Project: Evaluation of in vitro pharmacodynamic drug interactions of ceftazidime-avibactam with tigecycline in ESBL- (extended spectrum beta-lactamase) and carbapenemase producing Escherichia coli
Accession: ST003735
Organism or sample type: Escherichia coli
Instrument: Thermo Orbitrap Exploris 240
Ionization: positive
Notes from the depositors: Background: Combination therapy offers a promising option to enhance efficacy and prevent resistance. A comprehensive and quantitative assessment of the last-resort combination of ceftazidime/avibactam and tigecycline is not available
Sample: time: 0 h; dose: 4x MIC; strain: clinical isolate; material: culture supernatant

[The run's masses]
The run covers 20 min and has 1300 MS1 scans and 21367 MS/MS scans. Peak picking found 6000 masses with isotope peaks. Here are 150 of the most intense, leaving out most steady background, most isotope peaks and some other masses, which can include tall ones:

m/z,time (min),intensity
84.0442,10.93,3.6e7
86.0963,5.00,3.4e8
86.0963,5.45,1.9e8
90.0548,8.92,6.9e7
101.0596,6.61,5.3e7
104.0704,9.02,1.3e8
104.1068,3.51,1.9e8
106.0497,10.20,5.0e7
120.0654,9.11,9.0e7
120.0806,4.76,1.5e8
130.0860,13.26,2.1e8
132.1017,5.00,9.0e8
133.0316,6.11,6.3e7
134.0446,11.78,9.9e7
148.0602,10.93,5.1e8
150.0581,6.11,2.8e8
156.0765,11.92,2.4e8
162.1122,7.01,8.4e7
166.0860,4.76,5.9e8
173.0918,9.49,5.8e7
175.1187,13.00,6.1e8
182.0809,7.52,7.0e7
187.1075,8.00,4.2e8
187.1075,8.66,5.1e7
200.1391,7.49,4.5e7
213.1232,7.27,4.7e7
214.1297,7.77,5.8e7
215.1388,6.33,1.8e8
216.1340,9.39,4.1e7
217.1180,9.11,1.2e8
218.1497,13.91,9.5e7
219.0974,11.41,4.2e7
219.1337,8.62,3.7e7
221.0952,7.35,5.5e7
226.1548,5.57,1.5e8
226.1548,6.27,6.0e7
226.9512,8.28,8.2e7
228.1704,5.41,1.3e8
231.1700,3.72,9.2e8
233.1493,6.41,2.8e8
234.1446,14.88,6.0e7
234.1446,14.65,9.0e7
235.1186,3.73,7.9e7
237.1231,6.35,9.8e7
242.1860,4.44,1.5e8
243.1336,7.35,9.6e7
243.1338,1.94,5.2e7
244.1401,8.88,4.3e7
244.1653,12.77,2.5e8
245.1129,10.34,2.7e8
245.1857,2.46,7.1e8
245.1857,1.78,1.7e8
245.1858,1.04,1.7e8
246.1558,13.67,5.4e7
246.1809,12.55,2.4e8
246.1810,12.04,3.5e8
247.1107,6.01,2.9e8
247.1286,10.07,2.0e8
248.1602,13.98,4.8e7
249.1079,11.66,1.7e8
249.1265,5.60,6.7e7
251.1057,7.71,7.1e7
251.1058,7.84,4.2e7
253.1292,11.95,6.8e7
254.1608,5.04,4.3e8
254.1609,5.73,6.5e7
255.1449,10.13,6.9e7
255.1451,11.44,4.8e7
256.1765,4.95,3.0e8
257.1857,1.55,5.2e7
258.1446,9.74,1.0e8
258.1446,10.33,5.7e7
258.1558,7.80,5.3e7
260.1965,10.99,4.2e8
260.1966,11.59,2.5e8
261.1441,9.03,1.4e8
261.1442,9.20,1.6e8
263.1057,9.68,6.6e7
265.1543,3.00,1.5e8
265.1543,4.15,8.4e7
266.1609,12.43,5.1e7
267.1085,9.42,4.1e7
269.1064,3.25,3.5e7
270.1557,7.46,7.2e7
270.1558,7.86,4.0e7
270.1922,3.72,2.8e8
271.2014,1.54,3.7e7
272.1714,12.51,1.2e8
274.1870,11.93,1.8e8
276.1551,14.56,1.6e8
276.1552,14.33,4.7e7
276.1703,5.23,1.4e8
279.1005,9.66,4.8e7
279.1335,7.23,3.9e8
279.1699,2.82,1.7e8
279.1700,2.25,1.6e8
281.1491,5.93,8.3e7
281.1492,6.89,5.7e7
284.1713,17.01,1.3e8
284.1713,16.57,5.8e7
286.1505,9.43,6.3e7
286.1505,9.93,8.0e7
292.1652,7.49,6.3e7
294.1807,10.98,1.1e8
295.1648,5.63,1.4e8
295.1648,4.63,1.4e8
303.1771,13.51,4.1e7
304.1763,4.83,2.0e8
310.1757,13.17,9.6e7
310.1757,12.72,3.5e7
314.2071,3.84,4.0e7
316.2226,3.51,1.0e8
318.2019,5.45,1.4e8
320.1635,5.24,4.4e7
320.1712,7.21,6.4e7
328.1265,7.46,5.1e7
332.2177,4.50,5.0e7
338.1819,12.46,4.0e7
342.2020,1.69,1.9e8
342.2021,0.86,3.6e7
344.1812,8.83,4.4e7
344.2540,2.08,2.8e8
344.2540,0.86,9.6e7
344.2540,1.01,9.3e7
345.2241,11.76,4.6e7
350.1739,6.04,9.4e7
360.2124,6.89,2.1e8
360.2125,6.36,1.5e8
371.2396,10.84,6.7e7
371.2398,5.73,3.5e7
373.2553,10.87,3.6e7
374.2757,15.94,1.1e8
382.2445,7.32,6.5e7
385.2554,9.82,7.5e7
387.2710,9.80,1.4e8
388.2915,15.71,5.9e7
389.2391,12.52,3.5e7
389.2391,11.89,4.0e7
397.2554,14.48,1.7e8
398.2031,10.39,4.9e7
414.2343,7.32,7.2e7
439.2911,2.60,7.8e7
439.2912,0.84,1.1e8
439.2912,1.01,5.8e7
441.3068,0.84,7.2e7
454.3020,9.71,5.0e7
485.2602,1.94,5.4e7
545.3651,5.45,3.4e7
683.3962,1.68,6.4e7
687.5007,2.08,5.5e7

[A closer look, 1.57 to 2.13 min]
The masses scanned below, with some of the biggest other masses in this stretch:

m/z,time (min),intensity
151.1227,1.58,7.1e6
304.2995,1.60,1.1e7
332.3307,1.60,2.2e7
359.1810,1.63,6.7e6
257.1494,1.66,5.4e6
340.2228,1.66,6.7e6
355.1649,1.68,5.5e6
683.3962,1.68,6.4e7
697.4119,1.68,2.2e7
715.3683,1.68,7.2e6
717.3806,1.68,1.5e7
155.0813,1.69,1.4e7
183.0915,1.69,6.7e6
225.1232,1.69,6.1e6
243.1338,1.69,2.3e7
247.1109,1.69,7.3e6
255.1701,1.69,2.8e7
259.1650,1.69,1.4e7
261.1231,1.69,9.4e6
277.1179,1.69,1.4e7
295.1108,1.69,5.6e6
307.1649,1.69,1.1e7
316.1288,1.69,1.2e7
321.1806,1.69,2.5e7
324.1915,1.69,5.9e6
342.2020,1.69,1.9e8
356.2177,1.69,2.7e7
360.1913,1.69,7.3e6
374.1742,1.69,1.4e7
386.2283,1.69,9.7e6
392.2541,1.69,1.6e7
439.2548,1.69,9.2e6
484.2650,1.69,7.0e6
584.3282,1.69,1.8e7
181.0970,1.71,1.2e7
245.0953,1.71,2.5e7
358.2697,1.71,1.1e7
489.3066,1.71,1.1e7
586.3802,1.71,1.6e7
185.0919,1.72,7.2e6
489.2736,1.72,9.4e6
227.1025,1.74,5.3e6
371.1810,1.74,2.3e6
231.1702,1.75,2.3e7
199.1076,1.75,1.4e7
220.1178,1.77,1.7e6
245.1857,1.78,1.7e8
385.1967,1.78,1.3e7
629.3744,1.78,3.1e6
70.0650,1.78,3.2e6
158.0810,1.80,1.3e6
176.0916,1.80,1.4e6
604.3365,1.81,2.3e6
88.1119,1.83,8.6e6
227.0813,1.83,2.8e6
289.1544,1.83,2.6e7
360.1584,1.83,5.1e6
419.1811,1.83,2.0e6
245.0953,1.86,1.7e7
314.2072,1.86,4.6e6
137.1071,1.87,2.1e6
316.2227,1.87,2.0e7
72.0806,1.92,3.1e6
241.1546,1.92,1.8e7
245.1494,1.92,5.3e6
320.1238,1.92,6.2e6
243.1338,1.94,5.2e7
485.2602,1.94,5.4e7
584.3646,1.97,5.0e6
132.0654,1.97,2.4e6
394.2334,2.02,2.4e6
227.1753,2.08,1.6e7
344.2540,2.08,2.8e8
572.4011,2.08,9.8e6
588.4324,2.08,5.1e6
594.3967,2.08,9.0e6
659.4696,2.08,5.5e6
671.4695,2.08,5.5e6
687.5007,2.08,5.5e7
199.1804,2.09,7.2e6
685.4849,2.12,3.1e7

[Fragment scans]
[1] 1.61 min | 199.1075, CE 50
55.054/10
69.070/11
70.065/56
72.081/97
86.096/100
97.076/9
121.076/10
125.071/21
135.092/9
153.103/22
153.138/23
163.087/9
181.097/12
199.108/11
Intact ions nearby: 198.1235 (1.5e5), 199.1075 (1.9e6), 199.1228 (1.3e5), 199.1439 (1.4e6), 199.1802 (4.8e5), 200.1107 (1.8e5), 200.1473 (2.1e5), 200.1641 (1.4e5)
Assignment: Likely formula C9H14N2O3 ([M+H]+, ion C9H15N2O3+). Estimated probability 0.87. The spectrum may be mixed.
Peak assignments:
  m/z 199.108 C9H15N2O3+ (precursor)
  m/z 181.097 C9H13N2O2+ loss of H2O
  m/z 163.087 C9H11N2O+ loss of 2 H2O
  m/z 153.103 C8H13N2O+ loss of CH2O2
  m/z 135.092 C8H11N2+ loss of CH2O2 + H2O
  m/z 125.071 C6H9N2O+ loss of C3H6O2
  m/z 121.076 C7H9N2+ loss of C2H6O3
  m/z 97.076 C5H9N2+ loss of C4H6O3
  m/z 86.096 C5H12N+ loss of C4H3NO3
  m/z 72.081 C4H10N+ loss of C5H5NO3
  m/z 70.065 C4H8N+ loss of C5H7NO3
  m/z 69.070 C5H9+ loss of C4H6N2O3
  m/z 55.054 C4H7+ loss of C5H8N2O3

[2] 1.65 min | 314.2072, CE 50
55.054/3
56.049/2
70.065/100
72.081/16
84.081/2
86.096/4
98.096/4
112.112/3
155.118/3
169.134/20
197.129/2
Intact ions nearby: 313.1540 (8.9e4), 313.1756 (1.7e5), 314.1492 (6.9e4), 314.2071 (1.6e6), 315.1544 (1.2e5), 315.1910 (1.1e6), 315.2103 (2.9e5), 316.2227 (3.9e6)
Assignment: Tentatively Pro-Val-Val, CC(C)C(NC(=O)C(NC(=O)C1CCCN1)C(C)C)C(=O)O or a related isomer (C15H27N3O4, [M+H]+). Estimated probability 0.66.
Peak assignments:
  m/z 169.134 C9H17N2O+ loss of C6H11NO3
  m/z 98.096 C6H12N+
  m/z 72.081 C4H10N+
  m/z 70.065 C4H8N+

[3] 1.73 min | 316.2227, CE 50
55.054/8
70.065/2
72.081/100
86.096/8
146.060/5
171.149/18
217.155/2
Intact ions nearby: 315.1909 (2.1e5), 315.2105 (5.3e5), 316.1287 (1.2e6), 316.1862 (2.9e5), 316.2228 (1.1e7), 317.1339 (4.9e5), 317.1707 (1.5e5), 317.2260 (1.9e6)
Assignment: Likely CC(C)C(N)C(=O)NC(C(=O)NC(C(=O)O)C(C)C)C(C)C or a close isomer (C15H29N3O4, [M+H]+). Estimated probability 0.77. Class: Polypeptides.
Peak assignments:
  m/z 171.149 C9H19N2O+ loss of C6H11NO3
  m/z 146.060 C9H8NO+
  m/z 86.096 C5H12N+
  m/z 72.081 C4H10N+
  m/z 55.054 C4H7+

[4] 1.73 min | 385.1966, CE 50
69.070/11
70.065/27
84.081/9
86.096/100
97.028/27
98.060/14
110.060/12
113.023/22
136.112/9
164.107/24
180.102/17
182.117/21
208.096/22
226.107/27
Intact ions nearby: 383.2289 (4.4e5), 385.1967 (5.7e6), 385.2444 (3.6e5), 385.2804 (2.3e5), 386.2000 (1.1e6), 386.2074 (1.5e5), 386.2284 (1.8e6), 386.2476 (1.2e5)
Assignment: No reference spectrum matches. Ranked ion formulas (unconfirmed): C18H29N2O7+, score 0.83. Assuming C18H29N2O7+: fragment formulas: 226.107 C11H16NO4+, 208.096 C11H14NO3+, 182.117 C10H16NO2+, 180.102 C10H14NO2+, 164.107 C10H14NO+, 136.112 C9H14N+, 113.023 C5H5O3+, 110.060 C6H8NO+, 98.060 C5H8NO+, 97.028 C5H5O2+, 86.096 C5H12N+, 84.081 C5H10N+, 70.065 C4H8N+, 69.070 C5H9+. Mass differences fit C8H13NO5 to 182.117.

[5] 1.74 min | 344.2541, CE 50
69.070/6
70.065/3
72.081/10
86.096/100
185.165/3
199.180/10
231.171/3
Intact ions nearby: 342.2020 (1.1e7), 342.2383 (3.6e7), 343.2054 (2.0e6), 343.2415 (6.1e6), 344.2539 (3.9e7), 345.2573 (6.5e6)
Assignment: Likely formula C17H33N3O4 ([M+H]+, ion C17H34N3O4+). Estimated probability 0.98.
Ranked candidates for C17H33N3O4 [M+H]+:
  Ile-Ile-Val, CCC(C)C(N)C(=O)NC(C(=O)NC(C(=O)O)C(C)C)C(C)CC (0.18)
  Leu-Ile-Val, CCC(C)C(NC(=O)C(N)CC(C)C)C(=O)NC(C(=O)O)C(C)C (0.07)
  Ile-Leu-Val, CCC(C)C(N)C(=O)NC(CC(C)C)C(=O)NC(C(=O)O)C(C)C (0.07)
  Leu-Leu-Val, CC(C)CC(N)C(=O)NC(CC(C)C)C(=O)NC(C(=O)O)C(C)C (0.05)
  other (0.63)
Peak assignments:
  m/z 199.180 C11H23N2O+ loss of C6H11NO3
  m/z 86.096 C5H12N+
  m/z 72.081 C4H10N+
  m/z 69.070 C5H9+

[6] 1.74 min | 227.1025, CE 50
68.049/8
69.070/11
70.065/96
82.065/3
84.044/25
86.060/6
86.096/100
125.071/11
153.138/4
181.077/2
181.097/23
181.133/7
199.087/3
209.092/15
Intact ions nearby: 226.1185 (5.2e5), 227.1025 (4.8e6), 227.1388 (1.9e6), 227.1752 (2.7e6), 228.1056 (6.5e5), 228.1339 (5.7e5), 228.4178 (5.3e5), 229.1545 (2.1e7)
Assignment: Tentatively Cyclo(Pro-Glu), O=C(O)CCC1NC(=O)C2CCCN2C1=O or a related isomer (C10H14N2O4, [M+H]+). Estimated probability 0.59. Class: Carboxylic acids and derivatives. The spectrum may be mixed.
Peak assignments:
  m/z 209.092 C10H13N2O3+ loss of H2O
  m/z 181.097 C9H13N2O2+ loss of CH2O2
  m/z 125.071 C6H9N2O+ loss of C4H6O3
  m/z 86.096 C5H12N+ loss of C5H3NO4
  m/z 86.060 C4H8NO+ loss of C6H7NO3
  m/z 84.044 C4H6NO+ loss of C6H9NO3
  m/z 70.065 C4H8N+ loss of C6H7NO4
  m/z 69.070 C5H9+ loss of C5H6N2O4
  m/z 68.049 C4H6N+ loss of C6H9NO4

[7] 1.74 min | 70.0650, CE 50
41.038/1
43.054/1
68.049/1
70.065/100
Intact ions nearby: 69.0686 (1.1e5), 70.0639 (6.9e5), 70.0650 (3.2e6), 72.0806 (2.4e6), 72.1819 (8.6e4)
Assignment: The ion is C4H8N+. Estimated probability 0.99.
Peak assignments:
  m/z 70.065 C4H8N+ (precursor)
  m/z 43.054 C3H7+ loss of HCN
  m/z 41.038 C3H5+ loss of CH3N

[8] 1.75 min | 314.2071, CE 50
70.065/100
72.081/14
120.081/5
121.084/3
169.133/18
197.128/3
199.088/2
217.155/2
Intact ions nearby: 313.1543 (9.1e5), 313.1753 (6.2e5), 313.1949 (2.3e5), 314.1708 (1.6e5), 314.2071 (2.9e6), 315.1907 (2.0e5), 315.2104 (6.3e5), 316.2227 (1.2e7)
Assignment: Tentatively Pro-Val-Val, CC(C)C(NC(=O)C(NC(=O)C1CCCN1)C(C)C)C(=O)O or a related isomer (C15H27N3O4, [M+H]+). Estimated probability 0.67.
Peak assignments:
  m/z 169.133 C9H17N2O+ loss of C6H11NO3
  m/z 120.081 C8H10N+ loss of C7H18N2O4
  m/z 72.081 C4H10N+
  m/z 70.065 C4H8N+

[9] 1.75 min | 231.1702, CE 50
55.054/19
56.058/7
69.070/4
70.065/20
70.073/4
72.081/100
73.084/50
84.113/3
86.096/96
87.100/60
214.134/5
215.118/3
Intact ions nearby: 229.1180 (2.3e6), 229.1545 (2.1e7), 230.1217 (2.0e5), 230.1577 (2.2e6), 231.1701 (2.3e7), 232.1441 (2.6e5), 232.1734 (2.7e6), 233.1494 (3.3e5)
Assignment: Likely formula C11H22N2O3 ([M+H]+, ion C11H23N2O3+). Estimated probability 0.99. Class: Carboxylic acids and derivatives.
Ranked candidates for C11H22N2O3 [M+H]+:
  Valylleucine, CC(C)CC(NC(=O)C(N)C(C)C)C(=O)O (0.13)
  ValylIsoleucine, CCC(C)C(NC(=O)C(N)C(C)C)C(=O)O (0.09)
  other (0.78)
Peak assignments:
  m/z 86.096 C5H12N+ loss of C6H11NO3
  m/z 72.081 C4H10N+ loss of C7H13NO3
  m/z 70.065 C4H8N+ loss of C7H15NO3
  m/z 69.070 C5H9+ loss of C6H14N2O3
  m/z 55.054 C4H7+ loss of C7H16N2O3

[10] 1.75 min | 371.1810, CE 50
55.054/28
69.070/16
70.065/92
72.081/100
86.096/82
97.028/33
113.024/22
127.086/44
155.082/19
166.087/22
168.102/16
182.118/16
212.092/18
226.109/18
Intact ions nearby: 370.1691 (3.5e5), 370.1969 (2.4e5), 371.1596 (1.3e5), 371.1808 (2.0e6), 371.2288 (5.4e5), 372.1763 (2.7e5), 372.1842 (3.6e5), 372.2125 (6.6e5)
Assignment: Likely formula C17H26N2O7 ([M+H]+, ion C17H27N2O7+). Estimated probability 0.74.
Peak assignments:
  m/z 212.092 C10H14NO4+ loss of C7H13NO3
  m/z 182.118 C10H16NO2+ loss of C7H11NO5
  m/z 168.102 C9H14NO2+
  m/z 166.087 C9H12NO2+
  m/z 155.082 C7H11N2O2+
  m/z 127.086 C6H11N2O+
  m/z 113.024 C5H5O3+
  m/z 97.028 C5H5O2+
  m/z 86.096 C5H12N+
  m/z 72.081 C4H10N+
  m/z 70.065 C4H8N+
  m/z 69.070 C5H9+
  m/z 55.054 C4H7+

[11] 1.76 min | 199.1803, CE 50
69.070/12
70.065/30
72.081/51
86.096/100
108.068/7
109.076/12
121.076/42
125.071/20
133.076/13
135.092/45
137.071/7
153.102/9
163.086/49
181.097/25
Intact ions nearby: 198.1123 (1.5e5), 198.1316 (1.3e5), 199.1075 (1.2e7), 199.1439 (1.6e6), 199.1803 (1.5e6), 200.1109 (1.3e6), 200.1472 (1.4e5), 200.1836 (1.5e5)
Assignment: Likely formula C11H22N2O ([M+H]+, ion C11H23N2O+). Estimated probability 0.77. The spectrum may be mixed.
Peak assignments:
  m/z 109.076 C6H9N2+
  m/z 86.096 C5H12N+ loss of C6H11NO
  m/z 72.081 C4H10N+ loss of C7H13NO
  m/z 70.065 C4H8N+ loss of C7H15NO
  m/z 69.070 C5H9+ loss of C6H14N2O

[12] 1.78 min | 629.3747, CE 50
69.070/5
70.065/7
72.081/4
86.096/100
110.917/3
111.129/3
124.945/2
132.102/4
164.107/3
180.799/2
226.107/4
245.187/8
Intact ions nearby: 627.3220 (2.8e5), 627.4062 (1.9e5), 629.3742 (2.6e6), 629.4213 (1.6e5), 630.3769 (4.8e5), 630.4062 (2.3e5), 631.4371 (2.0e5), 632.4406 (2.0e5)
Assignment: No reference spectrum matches. No confident formula. Small ions: 86.096 C5H12N+, 70.065 C4H8N+, 69.070 C5H9+.

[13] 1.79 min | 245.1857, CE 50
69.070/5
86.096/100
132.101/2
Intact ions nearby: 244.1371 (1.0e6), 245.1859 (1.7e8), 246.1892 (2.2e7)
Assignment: Likely formula C12H24N2O3 ([M+H]+, ion C12H25N2O3+). Estimated probability 1.00. Class: Carboxylic acids and derivatives.
Ranked candidates for C12H24N2O3 [M+H]+:
  Isoleucylisoleucine, CCC(C)C(N)C(=O)NC(C(=O)O)C(C)CC (0.06)
  Leucylleucine, CC(C)CC(N)C(=O)NC(CC(C)C)C(=O)O (0.05)
  H-Leu-Ile-OH, CCC(C)C(NC(=O)C(N)CC(C)C)C(=O)O (0.05)
  H-Ile-Leu-OH, CCC(C)C(N)C(=O)NC(CC(C)C)C(=O)O (0.04)
  other (0.80)
Peak assignments:
  m/z 86.096 C5H12N+ loss of C7H13NO3
  m/z 69.070 C5H9+ loss of C7H16N2O3

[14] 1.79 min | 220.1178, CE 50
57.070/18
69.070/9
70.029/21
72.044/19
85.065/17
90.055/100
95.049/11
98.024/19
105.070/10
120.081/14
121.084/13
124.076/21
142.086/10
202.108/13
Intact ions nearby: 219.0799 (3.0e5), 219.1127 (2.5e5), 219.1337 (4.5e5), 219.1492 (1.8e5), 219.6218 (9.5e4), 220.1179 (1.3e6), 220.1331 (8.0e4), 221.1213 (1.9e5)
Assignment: Tentative: pantothenic acid (C9H17NO5, [M+H]+), CC(C)(CO)C(O)C(=O)NCCC(=O)O, or a close isomer. Belongs to Organic oxygen compounds > Organooxygen compounds.
Peak assignments:
  m/z 142.086 C7H12NO2+ loss of C2H6O3
  m/z 124.076 C7H10NO+
  m/z 98.024 C4H4NO2+
  m/z 95.049 C6H7O+
  m/z 90.055 C3H8NO2+ loss of C6H10O3
  m/z 85.065 C5H9O+ loss of C4H9NO4
  m/z 72.044 C3H6NO+ loss of C6H12O4
  m/z 70.029 C3H4NO+ loss of C6H14O4
  m/z 69.070 C5H9+ loss of C4H9NO5
  m/z 57.070 C4H9+ loss of C5H9NO5

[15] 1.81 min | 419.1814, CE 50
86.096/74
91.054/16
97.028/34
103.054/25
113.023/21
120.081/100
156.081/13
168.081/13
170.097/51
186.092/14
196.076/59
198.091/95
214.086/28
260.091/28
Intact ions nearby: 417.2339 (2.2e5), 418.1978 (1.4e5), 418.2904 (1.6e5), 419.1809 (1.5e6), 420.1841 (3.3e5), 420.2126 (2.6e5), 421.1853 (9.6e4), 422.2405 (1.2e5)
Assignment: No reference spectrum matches. Ranked ion formulas (unconfirmed): C21H27N2O7+, score 0.29. Small ions: 170.097 C12H12N+, 168.081 C12H10N+, 120.081 C8H10N+, 113.023 C5H5O3+, 103.054 C8H7+, 97.028 C5H5O2+, 91.054 C7H7+, 86.096 C5H12N+.

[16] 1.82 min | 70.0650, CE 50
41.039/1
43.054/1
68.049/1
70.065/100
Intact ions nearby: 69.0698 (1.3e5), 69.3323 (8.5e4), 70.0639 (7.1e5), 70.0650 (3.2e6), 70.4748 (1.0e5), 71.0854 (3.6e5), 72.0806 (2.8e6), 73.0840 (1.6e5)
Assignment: The ion is C4H8N+. Estimated probability 0.99.
Peak assignments:
  m/z 70.065 C4H8N+ (precursor)
  m/z 43.054 C3H7+ loss of HCN
  m/z 41.039 C3H5+ loss of CH3N

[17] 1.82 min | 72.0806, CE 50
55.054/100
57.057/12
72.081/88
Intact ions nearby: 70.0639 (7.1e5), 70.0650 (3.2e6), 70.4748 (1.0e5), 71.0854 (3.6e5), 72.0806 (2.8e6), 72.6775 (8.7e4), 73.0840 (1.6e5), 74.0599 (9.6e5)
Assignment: The ion is C4H10N+. Possibly formed in the source. Estimated probability 1.00.
Peak assignments:
  m/z 72.081 C4H10N+ (precursor)
  m/z 55.054 C4H7+ loss of NH3

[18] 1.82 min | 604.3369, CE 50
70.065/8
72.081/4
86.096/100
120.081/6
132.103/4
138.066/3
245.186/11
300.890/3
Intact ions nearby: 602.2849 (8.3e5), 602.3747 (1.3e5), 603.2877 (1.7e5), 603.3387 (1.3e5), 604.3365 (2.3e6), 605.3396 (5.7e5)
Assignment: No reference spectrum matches. Ranked ion formulas (unconfirmed): C35H46N3O6+, score 0.29. Small ions: 120.081 C8H10N+, 86.096 C5H12N+, 70.065 C4H8N+.

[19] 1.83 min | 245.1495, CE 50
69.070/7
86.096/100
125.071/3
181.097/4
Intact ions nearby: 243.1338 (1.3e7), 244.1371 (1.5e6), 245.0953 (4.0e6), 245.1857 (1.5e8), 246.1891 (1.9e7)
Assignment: Likely formula C11H20N2O4 ([M+H]+, ion C11H21N2O4+). Estimated probability 0.89. Class: Carboxylic acids and derivatives. The spectrum may be mixed.
Peak assignments:
  m/z 86.096 C5H12N+ loss of C6H9NO4
  m/z 69.070 C5H9+ loss of C6H12N2O4

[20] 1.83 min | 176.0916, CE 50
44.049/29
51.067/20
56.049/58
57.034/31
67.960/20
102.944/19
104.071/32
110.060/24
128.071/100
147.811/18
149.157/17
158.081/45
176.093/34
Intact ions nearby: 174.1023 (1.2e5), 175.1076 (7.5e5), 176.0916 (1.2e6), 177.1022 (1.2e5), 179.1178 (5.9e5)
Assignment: Likely formula C7H13NO4 ([M+H]+, ion C7H14NO4+). Estimated probability 0.76.
Ranked candidates:
  CC1N=C(CO)C(O)C(O)C1O as [M+H]+ (0.17)
  CC(=O)NC1COC(CO)C1O as [M+H]+ (0.12)
  beta-Homomannojirimycin, OCC1NC(CO)C(O)C(O)C1O as [M+H-H2O]+ (0.07)
  other (0.64)
Peak assignments:
  m/z 176.093 C7H14NO4+ (precursor)
  m/z 158.081 C7H12NO3+ loss of H2O
  m/z 128.071 C6H10NO2+ loss of CH4O2
  m/z 110.060 C6H8NO+
  m/z 104.071 C4H10NO2+ loss of C3H4O2
  m/z 57.034 C3H5O+ loss of C4H9NO3
  m/z 56.049 C3H6N+ loss of C4H8O4
  m/z 44.049 C2H6N+ loss of C5H8O4

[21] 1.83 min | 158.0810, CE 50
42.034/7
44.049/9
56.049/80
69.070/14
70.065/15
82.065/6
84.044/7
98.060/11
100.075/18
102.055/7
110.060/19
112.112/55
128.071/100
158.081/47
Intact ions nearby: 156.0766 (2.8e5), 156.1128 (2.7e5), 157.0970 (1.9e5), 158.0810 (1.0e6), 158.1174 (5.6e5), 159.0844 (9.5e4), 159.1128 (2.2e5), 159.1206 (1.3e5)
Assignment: Appears at about the same time as scan 20, and the two masses fit one molecule, C7H13NO4, as [M+H]+ there and [M+H-H2O]+ here. That would make the ion C7H12NO3+.
Peak assignments:
  m/z 158.081 C7H12NO3+ (precursor)
  m/z 128.071 C6H10NO2+ loss of CH2O
  m/z 110.060 C6H8NO+ loss of CH4O2
  m/z 102.055 C4H8NO2+ loss of C3H4O
  m/z 100.075 C5H10NO+ loss of C2H2O2
  m/z 98.060 C5H8NO+ loss of C2H4O2
  m/z 84.044 C4H6NO+ loss of C3H6O2
  m/z 82.065 C5H8N+ loss of C2H4O3
  m/z 70.065 C4H8N+ loss of C3H4O3
  m/z 69.070 C5H9+ loss of C2H3NO3
  m/z 56.049 C3H6N+ loss of C4H6O3
  m/z 44.049 C2H6N+ loss of C5H6O3
  m/z 42.034 C2H4N+ loss of C5H8O3

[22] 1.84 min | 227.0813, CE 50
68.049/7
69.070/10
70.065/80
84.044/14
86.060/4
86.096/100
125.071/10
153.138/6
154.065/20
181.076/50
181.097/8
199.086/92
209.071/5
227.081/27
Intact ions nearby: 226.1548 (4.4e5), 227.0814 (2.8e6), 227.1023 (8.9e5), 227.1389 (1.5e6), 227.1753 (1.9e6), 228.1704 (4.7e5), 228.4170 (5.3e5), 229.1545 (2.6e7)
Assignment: Likely formula C13H10N2O2 ([M+H]+, ion C13H11N2O2+). The spectrum may be mixed.

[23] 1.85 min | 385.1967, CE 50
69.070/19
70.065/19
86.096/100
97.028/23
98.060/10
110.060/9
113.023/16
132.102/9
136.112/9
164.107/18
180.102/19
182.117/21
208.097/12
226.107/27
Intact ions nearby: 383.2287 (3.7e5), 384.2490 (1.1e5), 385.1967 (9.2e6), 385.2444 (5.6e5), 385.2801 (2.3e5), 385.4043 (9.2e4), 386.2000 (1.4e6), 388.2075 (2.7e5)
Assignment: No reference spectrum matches. Ranked ion formulas (unconfirmed): C18H29N2O7+, score 0.82. If right, neutral C18H28N2O7, [M+H]+. Assuming C18H29N2O7+: fragments: 226.107 C11H16NO4+, 208.097 C11H14NO3+, 182.117 C10H16NO2+, 180.102 C10H14NO2+, 164.107 C10H14NO+, 136.112 C9H14N+, 132.102 C6H14NO2+, 113.023 C5H5O3+, 110.060 C6H8NO+, 98.060 C5H8NO+, 97.028 C5H5O2+, 86.096 C5H12N+, 70.065 C4H8N+, 69.070 C5H9+. Mass differences fit C8H13NO5 to 182.117.

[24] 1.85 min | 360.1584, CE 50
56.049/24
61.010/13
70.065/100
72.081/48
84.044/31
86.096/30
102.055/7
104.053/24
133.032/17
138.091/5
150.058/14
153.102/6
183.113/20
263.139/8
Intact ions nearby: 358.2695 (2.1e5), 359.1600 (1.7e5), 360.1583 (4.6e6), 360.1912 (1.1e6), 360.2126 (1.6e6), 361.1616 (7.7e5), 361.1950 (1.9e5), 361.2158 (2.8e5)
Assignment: Likely formula C15H25N3O5S ([M+H]+, ion C15H26N3O5S+). Estimated probability 0.71.
Peak assignments:
  m/z 263.139 C14H19N2O3+
  m/z 183.113 C9H15N2O2+ loss of C6H11NO3S
  m/z 153.102 C8H13N2O+
  m/z 150.058 C5H12NO2S+
  m/z 138.091 C8H12NO+
  m/z 133.032 C5H9O2S+
  m/z 104.053 C4H10NS+
  m/z 102.055 C4H8NO2+
  m/z 86.096 C5H12N+
  m/z 84.044 C4H6NO+
  m/z 72.081 C4H10N+
  m/z 70.065 C4H8N+
  m/z 61.010 C2H5S+
  m/z 56.049 C3H6N+

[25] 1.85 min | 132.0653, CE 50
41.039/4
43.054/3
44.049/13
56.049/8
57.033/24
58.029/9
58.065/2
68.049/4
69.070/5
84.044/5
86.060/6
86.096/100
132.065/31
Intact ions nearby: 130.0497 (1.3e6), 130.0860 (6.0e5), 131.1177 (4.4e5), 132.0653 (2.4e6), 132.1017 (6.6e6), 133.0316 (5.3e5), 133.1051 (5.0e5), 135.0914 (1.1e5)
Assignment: The ion is C5H10NO3+. Much of the strong signal is not assigned to this ion. The spectrum may be mixed.

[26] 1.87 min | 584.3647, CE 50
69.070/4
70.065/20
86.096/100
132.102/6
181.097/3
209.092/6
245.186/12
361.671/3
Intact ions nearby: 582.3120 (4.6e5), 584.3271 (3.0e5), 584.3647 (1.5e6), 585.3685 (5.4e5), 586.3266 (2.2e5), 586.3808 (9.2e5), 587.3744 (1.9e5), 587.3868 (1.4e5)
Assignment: Ion formula probably C28H50N5O8+. Estimated probability 0.59.
Peak assignments:
  m/z 245.186 C12H25N2O3+
  m/z 209.092 C10H13N2O3+
  m/z 132.102 C6H14NO2+
  m/z 86.096 C5H12N+
  m/z 70.065 C4H8N+
  m/z 69.070 C5H9+

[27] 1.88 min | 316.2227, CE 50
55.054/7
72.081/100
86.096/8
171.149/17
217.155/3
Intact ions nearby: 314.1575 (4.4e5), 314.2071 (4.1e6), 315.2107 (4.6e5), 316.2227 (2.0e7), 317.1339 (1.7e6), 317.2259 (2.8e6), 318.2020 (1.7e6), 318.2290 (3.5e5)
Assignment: Likely CC(C)C(N)C(=O)NC(C(=O)NC(C(=O)O)C(C)C)C(C)C or a close isomer (C15H29N3O4, [M+H]+). Estimated probability 0.77. Class: Polypeptides.
Peak assignments:
  m/z 171.149 C9H19N2O+ loss of C6H11NO3
  m/z 86.096 C5H12N+
  m/z 72.081 C4H10N+
  m/z 55.054 C4H7+

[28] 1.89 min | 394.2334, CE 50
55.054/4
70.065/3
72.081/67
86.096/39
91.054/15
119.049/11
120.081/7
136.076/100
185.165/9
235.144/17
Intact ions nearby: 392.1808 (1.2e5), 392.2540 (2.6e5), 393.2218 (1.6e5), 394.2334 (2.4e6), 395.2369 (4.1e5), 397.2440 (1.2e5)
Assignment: Tentatively Tyr-Val-Leu, CC(C)CC(NC(=O)C(NC(=O)C(N)Cc1ccc(O)cc1)C(C)C)C(=O)O or a related isomer (C20H31N3O5, [M+H]+). Estimated probability 0.52.
Ranked candidates for C20H31N3O5 [M+H]+:
  Tyr-Val-Leu, CC(C)CC(NC(=O)C(NC(=O)C(N)Cc1ccc(O)cc1)C(C)C)C(=O)O (0.25)
  Tyr-Val-Ile, CCC(C)C(NC(=O)C(NC(=O)C(N)Cc1ccc(O)cc1)C(C)C)C(=O)O (0.07)
  other (0.68)
Peak assignments:
  m/z 235.144 C13H19N2O2+ loss of C7H13NO3
  m/z 185.165 C10H21N2O+
  m/z 136.076 C8H10NO+
  m/z 120.081 C8H10N+
  m/z 119.049 C8H7O+
  m/z 91.054 C7H7+
  m/z 86.096 C5H12N+
  m/z 72.081 C4H10N+
  m/z 55.054 C4H7+

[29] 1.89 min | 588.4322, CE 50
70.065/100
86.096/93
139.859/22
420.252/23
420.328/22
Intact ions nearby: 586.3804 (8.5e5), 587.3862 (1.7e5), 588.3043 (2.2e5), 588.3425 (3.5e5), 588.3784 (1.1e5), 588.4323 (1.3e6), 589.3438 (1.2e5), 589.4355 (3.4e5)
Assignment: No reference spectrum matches. No confident formula. Small ions: 86.096 C5H12N+, 70.065 C4H8N+.

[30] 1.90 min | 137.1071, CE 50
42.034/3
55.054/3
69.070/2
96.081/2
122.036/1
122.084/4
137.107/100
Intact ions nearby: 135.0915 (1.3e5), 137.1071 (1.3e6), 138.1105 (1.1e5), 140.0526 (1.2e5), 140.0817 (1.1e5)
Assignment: The ion is C8H13N2+. Estimated probability 1.00. Class: Diazines.
Peak assignments:
  m/z 137.107 C8H13N2+ (precursor)
  m/z 122.084 C7H10N2+•
  m/z 96.081 C6H10N+ loss of C2H3N
  m/z 69.070 C5H9+ loss of C3H4N2
  m/z 55.054 C4H7+ loss of C4H6N2
  m/z 42.034 C2H4N+ loss of C6H9N

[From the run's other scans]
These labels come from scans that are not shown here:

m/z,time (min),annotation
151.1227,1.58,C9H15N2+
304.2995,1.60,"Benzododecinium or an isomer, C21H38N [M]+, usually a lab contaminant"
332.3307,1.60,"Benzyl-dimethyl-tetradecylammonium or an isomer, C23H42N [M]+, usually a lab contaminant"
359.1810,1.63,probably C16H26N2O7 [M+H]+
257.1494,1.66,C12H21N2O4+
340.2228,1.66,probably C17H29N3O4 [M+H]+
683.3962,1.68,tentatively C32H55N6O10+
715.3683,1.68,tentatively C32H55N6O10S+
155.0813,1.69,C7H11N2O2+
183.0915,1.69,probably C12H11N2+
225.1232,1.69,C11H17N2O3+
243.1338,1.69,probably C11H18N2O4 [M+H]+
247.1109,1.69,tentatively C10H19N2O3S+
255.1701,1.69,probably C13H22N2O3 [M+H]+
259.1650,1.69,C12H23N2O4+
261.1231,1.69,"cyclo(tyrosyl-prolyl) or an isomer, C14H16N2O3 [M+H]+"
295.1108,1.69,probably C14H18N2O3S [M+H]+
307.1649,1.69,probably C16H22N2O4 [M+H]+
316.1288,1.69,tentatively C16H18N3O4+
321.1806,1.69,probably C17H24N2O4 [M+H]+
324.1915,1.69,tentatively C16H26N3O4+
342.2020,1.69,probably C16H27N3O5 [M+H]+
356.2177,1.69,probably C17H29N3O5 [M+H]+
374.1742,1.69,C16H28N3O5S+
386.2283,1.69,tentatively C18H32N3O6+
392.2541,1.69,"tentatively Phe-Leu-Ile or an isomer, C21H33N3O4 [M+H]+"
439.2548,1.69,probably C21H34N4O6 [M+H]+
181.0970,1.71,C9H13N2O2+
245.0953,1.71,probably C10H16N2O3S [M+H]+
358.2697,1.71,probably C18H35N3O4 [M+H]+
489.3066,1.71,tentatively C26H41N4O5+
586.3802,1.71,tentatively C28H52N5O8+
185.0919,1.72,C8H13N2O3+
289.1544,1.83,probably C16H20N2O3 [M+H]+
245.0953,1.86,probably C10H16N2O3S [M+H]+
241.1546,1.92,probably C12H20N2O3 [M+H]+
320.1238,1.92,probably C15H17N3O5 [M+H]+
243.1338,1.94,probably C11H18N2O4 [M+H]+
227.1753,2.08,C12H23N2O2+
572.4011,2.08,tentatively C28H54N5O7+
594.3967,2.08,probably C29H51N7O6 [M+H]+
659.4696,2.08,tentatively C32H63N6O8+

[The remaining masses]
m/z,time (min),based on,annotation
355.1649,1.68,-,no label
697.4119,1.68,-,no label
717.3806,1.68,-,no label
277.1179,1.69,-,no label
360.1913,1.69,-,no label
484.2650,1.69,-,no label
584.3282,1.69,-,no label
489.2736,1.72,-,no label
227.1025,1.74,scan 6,"tentatively Cyclo(Pro-Glu) or an isomer, C10H14N2O4 [M+H]+ (the spectrum may be mixed)"
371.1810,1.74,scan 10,probably C17H26N2O7 [M+H]+
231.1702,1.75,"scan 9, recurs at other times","probably C11H22N2O3 [M+H]+ (perhaps background, or a peak's tail)"
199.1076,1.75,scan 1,probably C9H14N2O3 [M+H]+ (the spectrum may be mixed)
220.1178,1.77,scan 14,"tentatively pantothenic acid or an isomer, C9H17NO5 [M+H]+"
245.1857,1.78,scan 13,probably C12H24N2O3 [M+H]+
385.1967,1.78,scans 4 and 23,no label
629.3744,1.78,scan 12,no label
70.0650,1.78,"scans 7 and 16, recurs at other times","C4H8N+ (perhaps background, or a peak's tail)"
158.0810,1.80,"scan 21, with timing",probably [M+H-H2O]+ of the molecule that gives 176.0916 (C7H13NO4)
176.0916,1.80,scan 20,probably C7H13NO4 [M+H]+
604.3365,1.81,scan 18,no label
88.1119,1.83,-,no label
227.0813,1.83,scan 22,probably C13H10N2O2 [M+H]+ (the spectrum may be mixed)
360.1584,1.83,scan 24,probably C15H25N3O5S [M+H]+
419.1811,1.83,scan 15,no label
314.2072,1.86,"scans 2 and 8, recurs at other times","tentatively Pro-Val-Val or an isomer, C15H27N3O4 [M+H]+ (perhaps background, or a peak's tail)"
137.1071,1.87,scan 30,C8H13N2+
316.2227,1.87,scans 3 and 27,"likely CC(C)C(N)C(=O)NC(C(=O)NC(C(=O)O)C(C)C)C(C)C or an isomer, C15H29N3O4 [M+H]+"
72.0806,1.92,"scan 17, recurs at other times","C4H10N+ (perhaps background, or a peak's tail)"
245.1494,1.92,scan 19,probably C11H20N2O4 [M+H]+ (the spectrum may be mixed)
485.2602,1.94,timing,probably [2M+H]+ of the molecule that gives 243.1338 (C11H18N2O4)
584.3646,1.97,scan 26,tentatively C28H50N5O8+
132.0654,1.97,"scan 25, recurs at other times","probably C5H10NO3+ (the spectrum may be mixed) (perhaps background, or a peak's tail)"
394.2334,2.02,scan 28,"tentatively Tyr-Val-Leu or an isomer, C20H31N3O5 [M+H]+"
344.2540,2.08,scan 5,probably C17H33N3O4 [M+H]+
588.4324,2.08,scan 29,no label
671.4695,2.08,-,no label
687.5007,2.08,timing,probably [2M+H]+ of the molecule that gives 344.2540 (C17H33N3O4)
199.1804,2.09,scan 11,probably C11H22N2O [M+H]+ (the spectrum may be mixed)
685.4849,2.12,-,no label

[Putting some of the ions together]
- At 1.80 min, 2 masses probably come from one molecule, C7H13NO4: 176.0916 [M+H]+ and 158.0810 [M+H-H2O]+.
- At 1.94 min, 2 masses probably come from one molecule, C11H18N2O4: 243.1338 [M+H]+ and 485.2602 [2M+H]+.
- At 2.08 min, 2 masses probably come from one molecule, C17H33N3O4: 344.2540 [M+H]+ and 687.5007 [2M+H]+.